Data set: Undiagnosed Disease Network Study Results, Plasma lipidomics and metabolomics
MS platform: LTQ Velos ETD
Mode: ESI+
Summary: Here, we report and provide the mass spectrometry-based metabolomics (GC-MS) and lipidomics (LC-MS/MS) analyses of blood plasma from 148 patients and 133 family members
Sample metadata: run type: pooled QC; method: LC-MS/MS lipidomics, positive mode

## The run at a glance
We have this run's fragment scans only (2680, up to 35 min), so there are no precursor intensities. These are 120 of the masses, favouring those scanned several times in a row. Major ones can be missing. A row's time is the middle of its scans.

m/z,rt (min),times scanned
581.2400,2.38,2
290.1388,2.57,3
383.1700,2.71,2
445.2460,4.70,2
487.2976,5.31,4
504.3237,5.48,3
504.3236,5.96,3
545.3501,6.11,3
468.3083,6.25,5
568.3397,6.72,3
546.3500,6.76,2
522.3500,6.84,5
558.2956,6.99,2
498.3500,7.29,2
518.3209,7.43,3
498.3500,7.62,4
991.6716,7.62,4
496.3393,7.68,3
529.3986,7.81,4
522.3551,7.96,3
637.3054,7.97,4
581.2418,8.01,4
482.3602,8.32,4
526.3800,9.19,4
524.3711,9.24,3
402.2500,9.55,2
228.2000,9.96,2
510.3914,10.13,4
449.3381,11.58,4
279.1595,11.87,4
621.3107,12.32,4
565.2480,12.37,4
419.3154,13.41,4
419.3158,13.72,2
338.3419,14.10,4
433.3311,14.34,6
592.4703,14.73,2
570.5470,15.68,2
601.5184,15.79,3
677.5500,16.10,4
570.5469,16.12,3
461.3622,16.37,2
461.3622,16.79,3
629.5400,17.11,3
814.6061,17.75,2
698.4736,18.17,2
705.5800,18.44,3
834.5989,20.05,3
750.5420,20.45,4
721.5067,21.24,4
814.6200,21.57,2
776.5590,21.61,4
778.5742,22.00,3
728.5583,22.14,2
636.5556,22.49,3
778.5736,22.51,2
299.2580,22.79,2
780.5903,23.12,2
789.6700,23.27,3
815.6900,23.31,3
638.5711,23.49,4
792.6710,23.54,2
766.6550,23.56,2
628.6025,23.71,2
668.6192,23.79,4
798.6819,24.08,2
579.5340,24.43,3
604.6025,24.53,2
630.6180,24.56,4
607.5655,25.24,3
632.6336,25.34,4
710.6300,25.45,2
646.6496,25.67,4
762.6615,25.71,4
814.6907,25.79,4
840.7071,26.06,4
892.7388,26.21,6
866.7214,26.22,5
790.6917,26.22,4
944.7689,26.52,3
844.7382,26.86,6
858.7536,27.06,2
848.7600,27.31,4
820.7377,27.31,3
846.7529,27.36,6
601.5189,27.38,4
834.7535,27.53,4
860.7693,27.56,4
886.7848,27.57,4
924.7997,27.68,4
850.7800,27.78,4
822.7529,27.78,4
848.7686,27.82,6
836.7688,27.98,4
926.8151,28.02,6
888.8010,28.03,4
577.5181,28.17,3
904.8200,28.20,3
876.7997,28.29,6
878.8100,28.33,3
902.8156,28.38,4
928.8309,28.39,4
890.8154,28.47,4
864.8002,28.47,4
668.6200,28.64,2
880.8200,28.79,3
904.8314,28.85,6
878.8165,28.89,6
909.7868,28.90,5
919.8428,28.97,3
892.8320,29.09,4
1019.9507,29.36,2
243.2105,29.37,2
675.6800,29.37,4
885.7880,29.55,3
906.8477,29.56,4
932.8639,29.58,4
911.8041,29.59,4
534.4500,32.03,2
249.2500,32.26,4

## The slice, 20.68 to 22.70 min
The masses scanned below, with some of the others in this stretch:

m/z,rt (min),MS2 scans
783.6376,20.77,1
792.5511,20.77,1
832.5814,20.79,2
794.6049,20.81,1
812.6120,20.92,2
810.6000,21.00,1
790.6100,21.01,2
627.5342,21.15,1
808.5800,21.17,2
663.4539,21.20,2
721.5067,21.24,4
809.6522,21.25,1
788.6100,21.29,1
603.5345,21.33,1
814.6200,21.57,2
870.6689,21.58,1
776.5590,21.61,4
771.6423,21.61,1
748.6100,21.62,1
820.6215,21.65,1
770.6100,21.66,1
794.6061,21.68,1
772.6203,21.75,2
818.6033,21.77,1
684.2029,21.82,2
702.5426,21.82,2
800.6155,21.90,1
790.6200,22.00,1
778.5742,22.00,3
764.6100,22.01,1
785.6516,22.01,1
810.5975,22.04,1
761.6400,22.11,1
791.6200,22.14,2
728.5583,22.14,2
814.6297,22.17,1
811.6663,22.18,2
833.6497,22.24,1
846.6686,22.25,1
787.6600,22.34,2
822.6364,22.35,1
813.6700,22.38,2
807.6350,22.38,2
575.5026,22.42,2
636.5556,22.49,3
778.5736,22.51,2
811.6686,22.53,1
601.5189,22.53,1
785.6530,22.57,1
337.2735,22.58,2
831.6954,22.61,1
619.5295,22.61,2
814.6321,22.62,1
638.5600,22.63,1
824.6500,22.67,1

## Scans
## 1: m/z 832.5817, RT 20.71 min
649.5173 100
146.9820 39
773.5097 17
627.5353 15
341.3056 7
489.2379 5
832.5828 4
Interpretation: A weak lead: PC 38:4, C46H84NO8P, [M+Na]+.
Peak formulas, by exact mass:
  146.9820 C2H5NaO4P+
  341.3056 C21H41O3+
  489.2379 C25H39NaO6P+
  627.5353 C41H71O4+
  773.5097 C43H75NaO8P+ loss of C3H9N
  832.5828 C46H84NNaO8P+ precursor

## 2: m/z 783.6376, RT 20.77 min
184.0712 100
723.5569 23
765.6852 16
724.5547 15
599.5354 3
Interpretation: Composition C45H88N2O6P+; not identified further. A better scan would help confirm this.

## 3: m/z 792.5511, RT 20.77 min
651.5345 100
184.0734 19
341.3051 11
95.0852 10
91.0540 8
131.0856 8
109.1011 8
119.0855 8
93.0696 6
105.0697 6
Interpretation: Composition C45H79NO8P+; not identified further. Class: Glycerophospholipids.
Peak formulas, by exact mass:
  91.0540 C7H7+
  93.0696 C7H9+
  95.0852 C7H11+
  105.0697 C8H9+
  109.1011 C8H13+
  119.0855 C9H11+
  131.0856 C10H11+
  184.0734 C5H15NO4P+
  341.3051 C21H41O3+
  651.5345 C43H71O4+ loss of C2H8NO4P

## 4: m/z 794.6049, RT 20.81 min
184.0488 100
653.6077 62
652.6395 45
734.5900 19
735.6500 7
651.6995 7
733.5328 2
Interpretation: Likely the lipid PC 38:3 (C46H86NO8P, [M+H-H2O]+).
Peak formulas, by exact mass:
  652.6395 C45H82NO+ loss of CH3O6P

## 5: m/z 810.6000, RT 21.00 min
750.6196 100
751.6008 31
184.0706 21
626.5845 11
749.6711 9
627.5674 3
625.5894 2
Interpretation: Composition C46H85NO8P+; not identified further.

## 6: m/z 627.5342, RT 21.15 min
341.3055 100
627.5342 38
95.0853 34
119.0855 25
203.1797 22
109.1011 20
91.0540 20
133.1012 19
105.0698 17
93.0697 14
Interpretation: C41H71O4+; most likely C41H72O5 as [M+H-H2O]+. No structure assigned. Class: Glycerolipids.
Peak formulas, by exact mass:
  91.0540 C7H7+
  93.0697 C7H9+
  95.0853 C7H11+
  105.0698 C8H9+
  109.1011 C8H13+
  119.0855 C9H11+
  133.1012 C10H13+
  203.1797 C15H23+
  341.3055 C21H41O3+
  627.5342 C41H71O4+ precursor

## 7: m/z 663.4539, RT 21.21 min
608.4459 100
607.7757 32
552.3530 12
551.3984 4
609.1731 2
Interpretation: Composition C42H64O4P+; not identified further. A better scan would help confirm this. Some main peaks are unassigned, so the spectrum may be mixed.

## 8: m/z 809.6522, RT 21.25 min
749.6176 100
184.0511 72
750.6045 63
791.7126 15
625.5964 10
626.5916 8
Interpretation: Likely the lipid SM 42:4;O2 (C47H89N2O6P, [M+H]+). A better scan would help confirm this.
Peak formulas, by exact mass:
  184.0511 C12H8O2+•
  749.6176 C46H86O5P+ loss of CH4N2O
  750.6045 C44H83N2O5P+•

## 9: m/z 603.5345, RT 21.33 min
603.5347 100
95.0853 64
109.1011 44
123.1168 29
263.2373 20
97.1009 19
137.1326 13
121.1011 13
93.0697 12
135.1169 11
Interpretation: C39H71O4+; most likely C39H72O5 as [M+H-H2O]+. No structure assigned. Class: Glycerolipids.
Peak formulas, by exact mass:
  93.0697 C7H9+
  95.0853 C7H11+
  97.1009 C7H13+
  109.1011 C8H13+
  121.1011 C9H13+
  123.1168 C9H15+
  135.1169 C10H15+
  137.1326 C10H17+
  263.2373 C18H31O+
  603.5347 C39H71O4+ precursor

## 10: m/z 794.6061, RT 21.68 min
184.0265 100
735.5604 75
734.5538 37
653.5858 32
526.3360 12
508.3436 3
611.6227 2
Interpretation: Ion formula probably C46H85NO7P+. A better scan would help confirm this.

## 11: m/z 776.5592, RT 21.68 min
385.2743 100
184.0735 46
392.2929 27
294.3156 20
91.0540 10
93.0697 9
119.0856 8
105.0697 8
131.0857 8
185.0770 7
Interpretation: Composition C45H79NO7P+; not identified further. Class: Glycerophospholipids.
Peak formulas, by exact mass:
  91.0540 C7H7+
  93.0697 C7H9+
  105.0697 C8H9+
  119.0856 C9H11+
  131.0857 C10H11+
  184.0735 C5H15NO4P+
  294.3156 C20H40N+
  385.2743 C25H37O3+
  392.2929 C20H43NO4P+

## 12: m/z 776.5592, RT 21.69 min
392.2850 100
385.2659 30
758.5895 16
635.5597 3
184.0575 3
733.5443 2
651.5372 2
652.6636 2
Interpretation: Composition C45H79NO7P+; not identified further. Class: Glycerophospholipids.

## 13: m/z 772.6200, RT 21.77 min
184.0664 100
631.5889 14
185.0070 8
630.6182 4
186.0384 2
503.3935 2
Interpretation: Ion formula probably C44H87NO7P+.

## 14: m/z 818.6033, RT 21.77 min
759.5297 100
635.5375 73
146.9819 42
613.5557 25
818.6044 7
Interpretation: C46H86NNaO7P+; most likely C46H86NO7P as [M+Na]+. No structure assigned. Class: Glycerophospholipids.
Peak formulas, by exact mass:
  146.9819 C2H5NaO4P+
  613.5557 C41H73O3+
  759.5297 C43H77NaO7P+ loss of C3H9N
  818.6044 C46H86NNaO7P+ precursor

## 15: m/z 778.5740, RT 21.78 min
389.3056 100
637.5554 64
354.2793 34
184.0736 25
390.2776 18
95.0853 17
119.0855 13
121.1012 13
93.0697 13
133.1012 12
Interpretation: Composition C45H81NO7P+; not identified further. Class: Glycerophospholipids.
Peak formulas, by exact mass:
  93.0697 C7H9+
  95.0853 C7H11+
  119.0855 C9H11+
  121.1012 C9H13+
  133.1012 C10H13+
  184.0736 C5H15NO4P+
  354.2793 C24H36NO+
  389.3056 C25H41O3+
  637.5554 C43H73O3+ loss of C2H8NO4P

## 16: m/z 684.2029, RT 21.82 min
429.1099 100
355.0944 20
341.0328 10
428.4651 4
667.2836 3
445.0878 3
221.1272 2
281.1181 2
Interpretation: Reads as siloxane background ion. A better scan would help confirm this.

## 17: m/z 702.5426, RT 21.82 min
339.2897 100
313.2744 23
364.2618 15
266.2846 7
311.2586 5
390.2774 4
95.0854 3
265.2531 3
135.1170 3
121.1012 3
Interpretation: C39H77NO7P+; most likely C39H76NO7P as [M+H]+. No structure assigned. Class: Glycerophospholipids.
Peak formulas, by exact mass:
  266.2846 C18H36N+
  311.2586 C19H35O3+
  313.2744 C19H37O3+
  339.2897 C21H39O3+
  364.2618 C18H39NO4P+

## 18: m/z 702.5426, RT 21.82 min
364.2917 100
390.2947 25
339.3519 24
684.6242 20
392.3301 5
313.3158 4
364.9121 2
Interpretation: Ion formula probably C39H77NO7P+. A better scan would help confirm this.

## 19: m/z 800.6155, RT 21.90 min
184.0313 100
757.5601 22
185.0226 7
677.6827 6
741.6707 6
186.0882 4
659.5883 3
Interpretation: C45H87NO8P+; most likely C45H86NO8P as [M+H]+. No structure assigned. Class: Glycerophospholipids.
Peak formulas, by exact mass:
  757.5601 C42H80NO8P+•

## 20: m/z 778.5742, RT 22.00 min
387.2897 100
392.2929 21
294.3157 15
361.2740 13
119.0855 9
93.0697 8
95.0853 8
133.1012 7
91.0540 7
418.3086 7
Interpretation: Composition C45H81NO7P+; not identified further. Class: Glycerophospholipids.
Peak formulas, by exact mass:
  91.0540 C7H7+
  93.0697 C7H9+
  95.0853 C7H11+
  119.0855 C9H11+
  133.1012 C10H13+
  294.3157 C20H40N+
  361.2740 C23H37O3+
  387.2897 C25H39O3+
  392.2929 C20H43NO4P+
  418.3086 C22H45NO4P+

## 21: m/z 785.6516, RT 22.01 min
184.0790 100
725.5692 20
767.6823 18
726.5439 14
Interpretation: Ion formula probably C45H90N2O6P+. A better scan would help confirm this. Some main peaks are unassigned, so the spectrum may be mixed.

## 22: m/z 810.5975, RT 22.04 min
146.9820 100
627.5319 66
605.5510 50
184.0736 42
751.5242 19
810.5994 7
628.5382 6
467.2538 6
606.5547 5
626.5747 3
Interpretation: Composition C44H86NNaO8P+; not identified further. A better scan would help confirm this.
Peak formulas, by exact mass:
  146.9820 C2H5NaO4P+
  467.2538 C23H41NaO6P+
  605.5510 C39H73O4+
  627.5319 C39H72NaO4+ loss of C5H14NO4P
  751.5242 C41H77NaO8P+ loss of C3H9N
  810.5994 C44H86NNaO8P+ precursor

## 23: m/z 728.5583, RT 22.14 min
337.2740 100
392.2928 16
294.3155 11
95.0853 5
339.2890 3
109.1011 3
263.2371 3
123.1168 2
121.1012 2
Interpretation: Composition C41H79NO7P+; not identified further. Class: Glycerophospholipids.
Peak formulas, by exact mass:
  95.0853 C7H11+
  294.3155 C20H40N+
  337.2740 C21H37O3+
  392.2928 C20H43NO4P+

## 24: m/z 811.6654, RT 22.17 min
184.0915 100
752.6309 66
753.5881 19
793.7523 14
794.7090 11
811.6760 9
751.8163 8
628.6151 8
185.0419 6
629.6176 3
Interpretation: Ion formula probably C47H92N2O6P+. A better scan would help confirm this. Some main peaks are unassigned, so the spectrum may be mixed.

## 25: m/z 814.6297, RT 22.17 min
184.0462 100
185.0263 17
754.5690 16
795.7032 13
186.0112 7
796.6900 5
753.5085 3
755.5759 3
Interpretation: Ion formula probably C46H89NO8P+. A better scan would help confirm this.

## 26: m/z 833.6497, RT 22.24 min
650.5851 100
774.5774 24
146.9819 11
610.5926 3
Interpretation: C47H91N2NaO6P+; most likely C47H91N2O6P as [M+Na]+. No structure assigned. Class: Sphingolipids.
Peak formulas, by exact mass:
  146.9819 C2H5NaO4P+
  774.5774 C44H82NNaO6P+ loss of C3H9N

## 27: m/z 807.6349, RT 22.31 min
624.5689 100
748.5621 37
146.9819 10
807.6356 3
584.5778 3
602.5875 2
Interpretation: A weak lead: SM 40:2;O2, C45H89N2O6P, [M+Na]+.
Peak formulas, by exact mass:
  146.9819 C2H5NaO4P+
  748.5621 C42H80NNaO6P+ loss of C3H9N
  807.6356 C45H89N2NaO6P+ precursor

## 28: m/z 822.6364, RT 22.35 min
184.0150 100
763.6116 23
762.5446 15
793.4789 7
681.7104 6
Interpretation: C48H89NO7P+; most likely C48H88NO7P as [M+H]+. No structure assigned. Class: Glycerophospholipids. A better scan would help confirm this.
Peak formulas, by exact mass:
  184.0150 C7H7NO3P+

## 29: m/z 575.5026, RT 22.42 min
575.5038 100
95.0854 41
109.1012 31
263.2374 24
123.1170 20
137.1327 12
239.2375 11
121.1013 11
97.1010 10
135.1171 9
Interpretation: Composition C37H67O4+; not identified further. Class: Glycerolipids.
Peak formulas, by exact mass:
  95.0854 C7H11+
  97.1010 C7H13+
  109.1012 C8H13+
  121.1013 C9H13+
  123.1170 C9H15+
  135.1171 C10H15+
  137.1327 C10H17+
  239.2375 C16H31O+
  263.2374 C18H31O+
  575.5038 C37H67O4+ precursor

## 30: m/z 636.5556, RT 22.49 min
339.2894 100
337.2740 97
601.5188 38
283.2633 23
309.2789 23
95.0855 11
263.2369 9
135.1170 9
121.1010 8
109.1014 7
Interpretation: The fragments point to diacylglycerol: DG 18:1_18:2, C39H70O5, [M+NH4]+.
Peak formulas, by exact mass:
  95.0855 C7H11+
  109.1014 C8H13+
  121.1010 C9H13+
  135.1170 C10H15+
  263.2369 C18H31O+
  283.2633 C18H35O2+
  309.2789 C20H37O2+
  337.2740 C21H37O3+
  339.2894 C21H39O3+
  601.5188 C39H69O4+ loss of H2O + NH3

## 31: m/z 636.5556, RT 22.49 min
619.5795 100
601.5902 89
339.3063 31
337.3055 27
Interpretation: Reads as inorganic or metal-containing ion.

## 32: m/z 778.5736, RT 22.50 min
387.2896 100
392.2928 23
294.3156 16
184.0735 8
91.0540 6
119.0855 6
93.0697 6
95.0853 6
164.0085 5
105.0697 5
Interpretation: Composition C45H81NO7P+; not identified further. Class: Glycerophospholipids.
Peak formulas, by exact mass:
  91.0540 C7H7+
  93.0697 C7H9+
  95.0853 C7H11+
  105.0697 C8H9+
  119.0855 C9H11+
  184.0735 C5H15NO4P+
  294.3156 C20H40N+
  387.2896 C25H39O3+
  392.2928 C20H43NO4P+

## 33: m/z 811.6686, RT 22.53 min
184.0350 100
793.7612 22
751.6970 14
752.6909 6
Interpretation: Ion formula probably C47H92N2O6P+. A better scan would help confirm this.

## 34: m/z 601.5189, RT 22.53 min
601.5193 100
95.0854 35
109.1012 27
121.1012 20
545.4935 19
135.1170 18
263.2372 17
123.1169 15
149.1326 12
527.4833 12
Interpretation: Appears at about the same time as scan 30, and the two masses fit one molecule, C39H70O5, as [M+NH4]+ there and [M+H-H2O]+ here. That would make the ion C39H69O4+.
Peak formulas, by exact mass:
  95.0854 C7H11+
  109.1012 C8H13+
  121.1012 C9H13+
  123.1169 C9H15+
  135.1170 C10H15+
  149.1326 C11H17+
  263.2372 C18H31O+
  527.4833 C36H63O2+ loss of C3H6O2
  545.4935 C36H65O3+ loss of C3H4O
  601.5193 C39H69O4+ precursor

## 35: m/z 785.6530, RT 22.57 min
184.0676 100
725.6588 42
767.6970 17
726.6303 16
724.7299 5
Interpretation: Ion formula probably C45H90N2O6P+.

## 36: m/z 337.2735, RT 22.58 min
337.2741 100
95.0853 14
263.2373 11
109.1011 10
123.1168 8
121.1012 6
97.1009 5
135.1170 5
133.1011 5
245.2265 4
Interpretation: Composition C21H37O3+; not identified further.
Peak formulas, by exact mass:
  95.0853 C7H11+
  97.1009 C7H13+
  109.1011 C8H13+
  121.1012 C9H13+
  123.1168 C9H15+
  133.1011 C10H13+
  135.1170 C10H15+
  245.2265 C18H29+ loss of C3H8O3
  263.2373 C18H31O+ loss of C3H6O2
  337.2741 C21H37O3+ precursor

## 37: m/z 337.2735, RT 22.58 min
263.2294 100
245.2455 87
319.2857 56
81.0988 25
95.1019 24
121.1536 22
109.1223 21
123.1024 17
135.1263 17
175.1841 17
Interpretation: Ion formula probably C21H37O3+. A better scan would help confirm this.

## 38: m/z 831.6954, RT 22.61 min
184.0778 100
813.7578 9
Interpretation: Ion formula probably C47H96N2O7P+.

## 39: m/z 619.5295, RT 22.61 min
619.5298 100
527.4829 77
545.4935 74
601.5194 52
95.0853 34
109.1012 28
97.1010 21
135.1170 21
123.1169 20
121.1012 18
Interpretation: C39H71O5+; most likely C39H70O5 as [M+H]+. No structure assigned.
Peak formulas, by exact mass:
  95.0853 C7H11+
  97.1010 C7H13+
  109.1012 C8H13+
  121.1012 C9H13+
  123.1169 C9H15+
  135.1170 C10H15+
  527.4829 C36H63O2+ loss of C3H8O3
  545.4935 C36H65O3+ loss of C3H6O2
  601.5194 C39H69O4+ loss of H2O
  619.5298 C39H71O5+ precursor

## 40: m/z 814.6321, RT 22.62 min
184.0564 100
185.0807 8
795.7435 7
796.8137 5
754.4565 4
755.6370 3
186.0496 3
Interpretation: Ion formula probably C46H89NO8P+.

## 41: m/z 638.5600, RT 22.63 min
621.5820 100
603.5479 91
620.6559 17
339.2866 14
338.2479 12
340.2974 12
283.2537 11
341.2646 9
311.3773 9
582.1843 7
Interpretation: Reads as inorganic or metal-containing ion.

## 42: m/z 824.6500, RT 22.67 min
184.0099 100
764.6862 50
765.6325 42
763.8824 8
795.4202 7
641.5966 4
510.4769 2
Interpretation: Ion formula probably C48H91NO7P+. A better scan would help confirm this. Some main peaks are unassigned, so the spectrum may be mixed.

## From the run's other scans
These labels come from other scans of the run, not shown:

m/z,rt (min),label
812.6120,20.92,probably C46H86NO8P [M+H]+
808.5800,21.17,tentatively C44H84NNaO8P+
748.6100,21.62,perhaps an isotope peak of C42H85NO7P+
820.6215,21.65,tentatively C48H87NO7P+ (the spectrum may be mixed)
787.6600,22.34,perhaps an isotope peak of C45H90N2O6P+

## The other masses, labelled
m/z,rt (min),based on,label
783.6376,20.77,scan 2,probably C45H88N2O6P+
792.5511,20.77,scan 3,C45H79NO8P+
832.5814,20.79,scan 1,"tentatively PC 38:4, C46H84NO8P [M+Na]+"
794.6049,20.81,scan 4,"likely PC 38:3, C46H86NO8P [M+H-H2O]+"
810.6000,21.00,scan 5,probably C46H85NO8P+
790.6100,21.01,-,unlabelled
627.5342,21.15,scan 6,probably C41H72O5 [M+H-H2O]+
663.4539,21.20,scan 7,probably C42H64O4P+ (the spectrum may be mixed)
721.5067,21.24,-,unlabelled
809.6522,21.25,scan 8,"likely SM 42:4;O2, C47H89N2O6P [M+H]+"
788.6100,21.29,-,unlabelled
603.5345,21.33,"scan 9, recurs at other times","probably C39H72O5 [M+H-H2O]+ (perhaps background, or a peak's tail)"
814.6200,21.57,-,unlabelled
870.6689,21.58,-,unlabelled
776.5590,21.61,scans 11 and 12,C45H79NO7P+
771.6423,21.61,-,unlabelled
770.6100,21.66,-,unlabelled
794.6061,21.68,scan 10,tentatively C46H85NO7P+
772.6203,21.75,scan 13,tentatively C44H87NO7P+
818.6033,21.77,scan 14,probably C46H86NO7P [M+Na]+
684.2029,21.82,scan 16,probably a siloxane background ion
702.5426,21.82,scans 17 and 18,probably C39H76NO7P [M+H]+
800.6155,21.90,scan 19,probably C45H86NO8P [M+H]+
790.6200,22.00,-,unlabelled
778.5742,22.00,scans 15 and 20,C45H81NO7P+
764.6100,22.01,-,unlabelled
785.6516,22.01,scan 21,tentatively C45H90N2O6P+ (the spectrum may be mixed)
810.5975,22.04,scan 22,probably C44H86NNaO8P+
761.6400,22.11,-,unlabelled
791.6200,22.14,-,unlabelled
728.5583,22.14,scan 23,C41H79NO7P+
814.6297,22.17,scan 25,tentatively C46H89NO8P+
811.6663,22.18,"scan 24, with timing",probably [M+H]+ of the molecule that gives 833.6497 (C47H91N2O6P)
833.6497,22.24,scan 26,probably C47H91N2O6P [M+Na]+
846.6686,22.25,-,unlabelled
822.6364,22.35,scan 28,probably C48H88NO7P [M+H]+
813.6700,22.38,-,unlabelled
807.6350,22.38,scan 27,"tentatively SM 40:2;O2, C45H89N2O6P [M+Na]+"
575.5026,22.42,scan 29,C37H67O4+
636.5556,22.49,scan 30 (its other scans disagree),"DG 18:1_18:2, C39H70O5 [M+NH4]+"
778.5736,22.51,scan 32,C45H81NO7P+
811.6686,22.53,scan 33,tentatively C47H92N2O6P+
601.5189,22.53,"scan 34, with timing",probably [M+H-H2O]+ of the molecule that gives 636.5556 (DG 18:1_18:2)
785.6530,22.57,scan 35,tentatively C45H90N2O6P+
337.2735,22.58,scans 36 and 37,C21H37O3+
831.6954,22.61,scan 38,tentatively C47H96N2O7P+
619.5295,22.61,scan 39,probably C39H70O5 [M+H]+
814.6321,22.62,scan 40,tentatively C46H89NO8P+
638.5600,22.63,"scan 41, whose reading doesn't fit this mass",unlabelled
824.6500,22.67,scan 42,tentatively C48H91NO7P+ (the spectrum may be mixed)

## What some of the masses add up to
- At 22.24 min, 2 masses probably come from one molecule, C47H91N2O6P: 833.6497 [M+Na]+ and 811.6663 [M+H]+.
- At 22.49 min, 2 masses probably come from one molecule, DG 18:1_18:2 (C39H70O5): 636.5556 [M+NH4]+ and 601.5189 [M+H-H2O]+.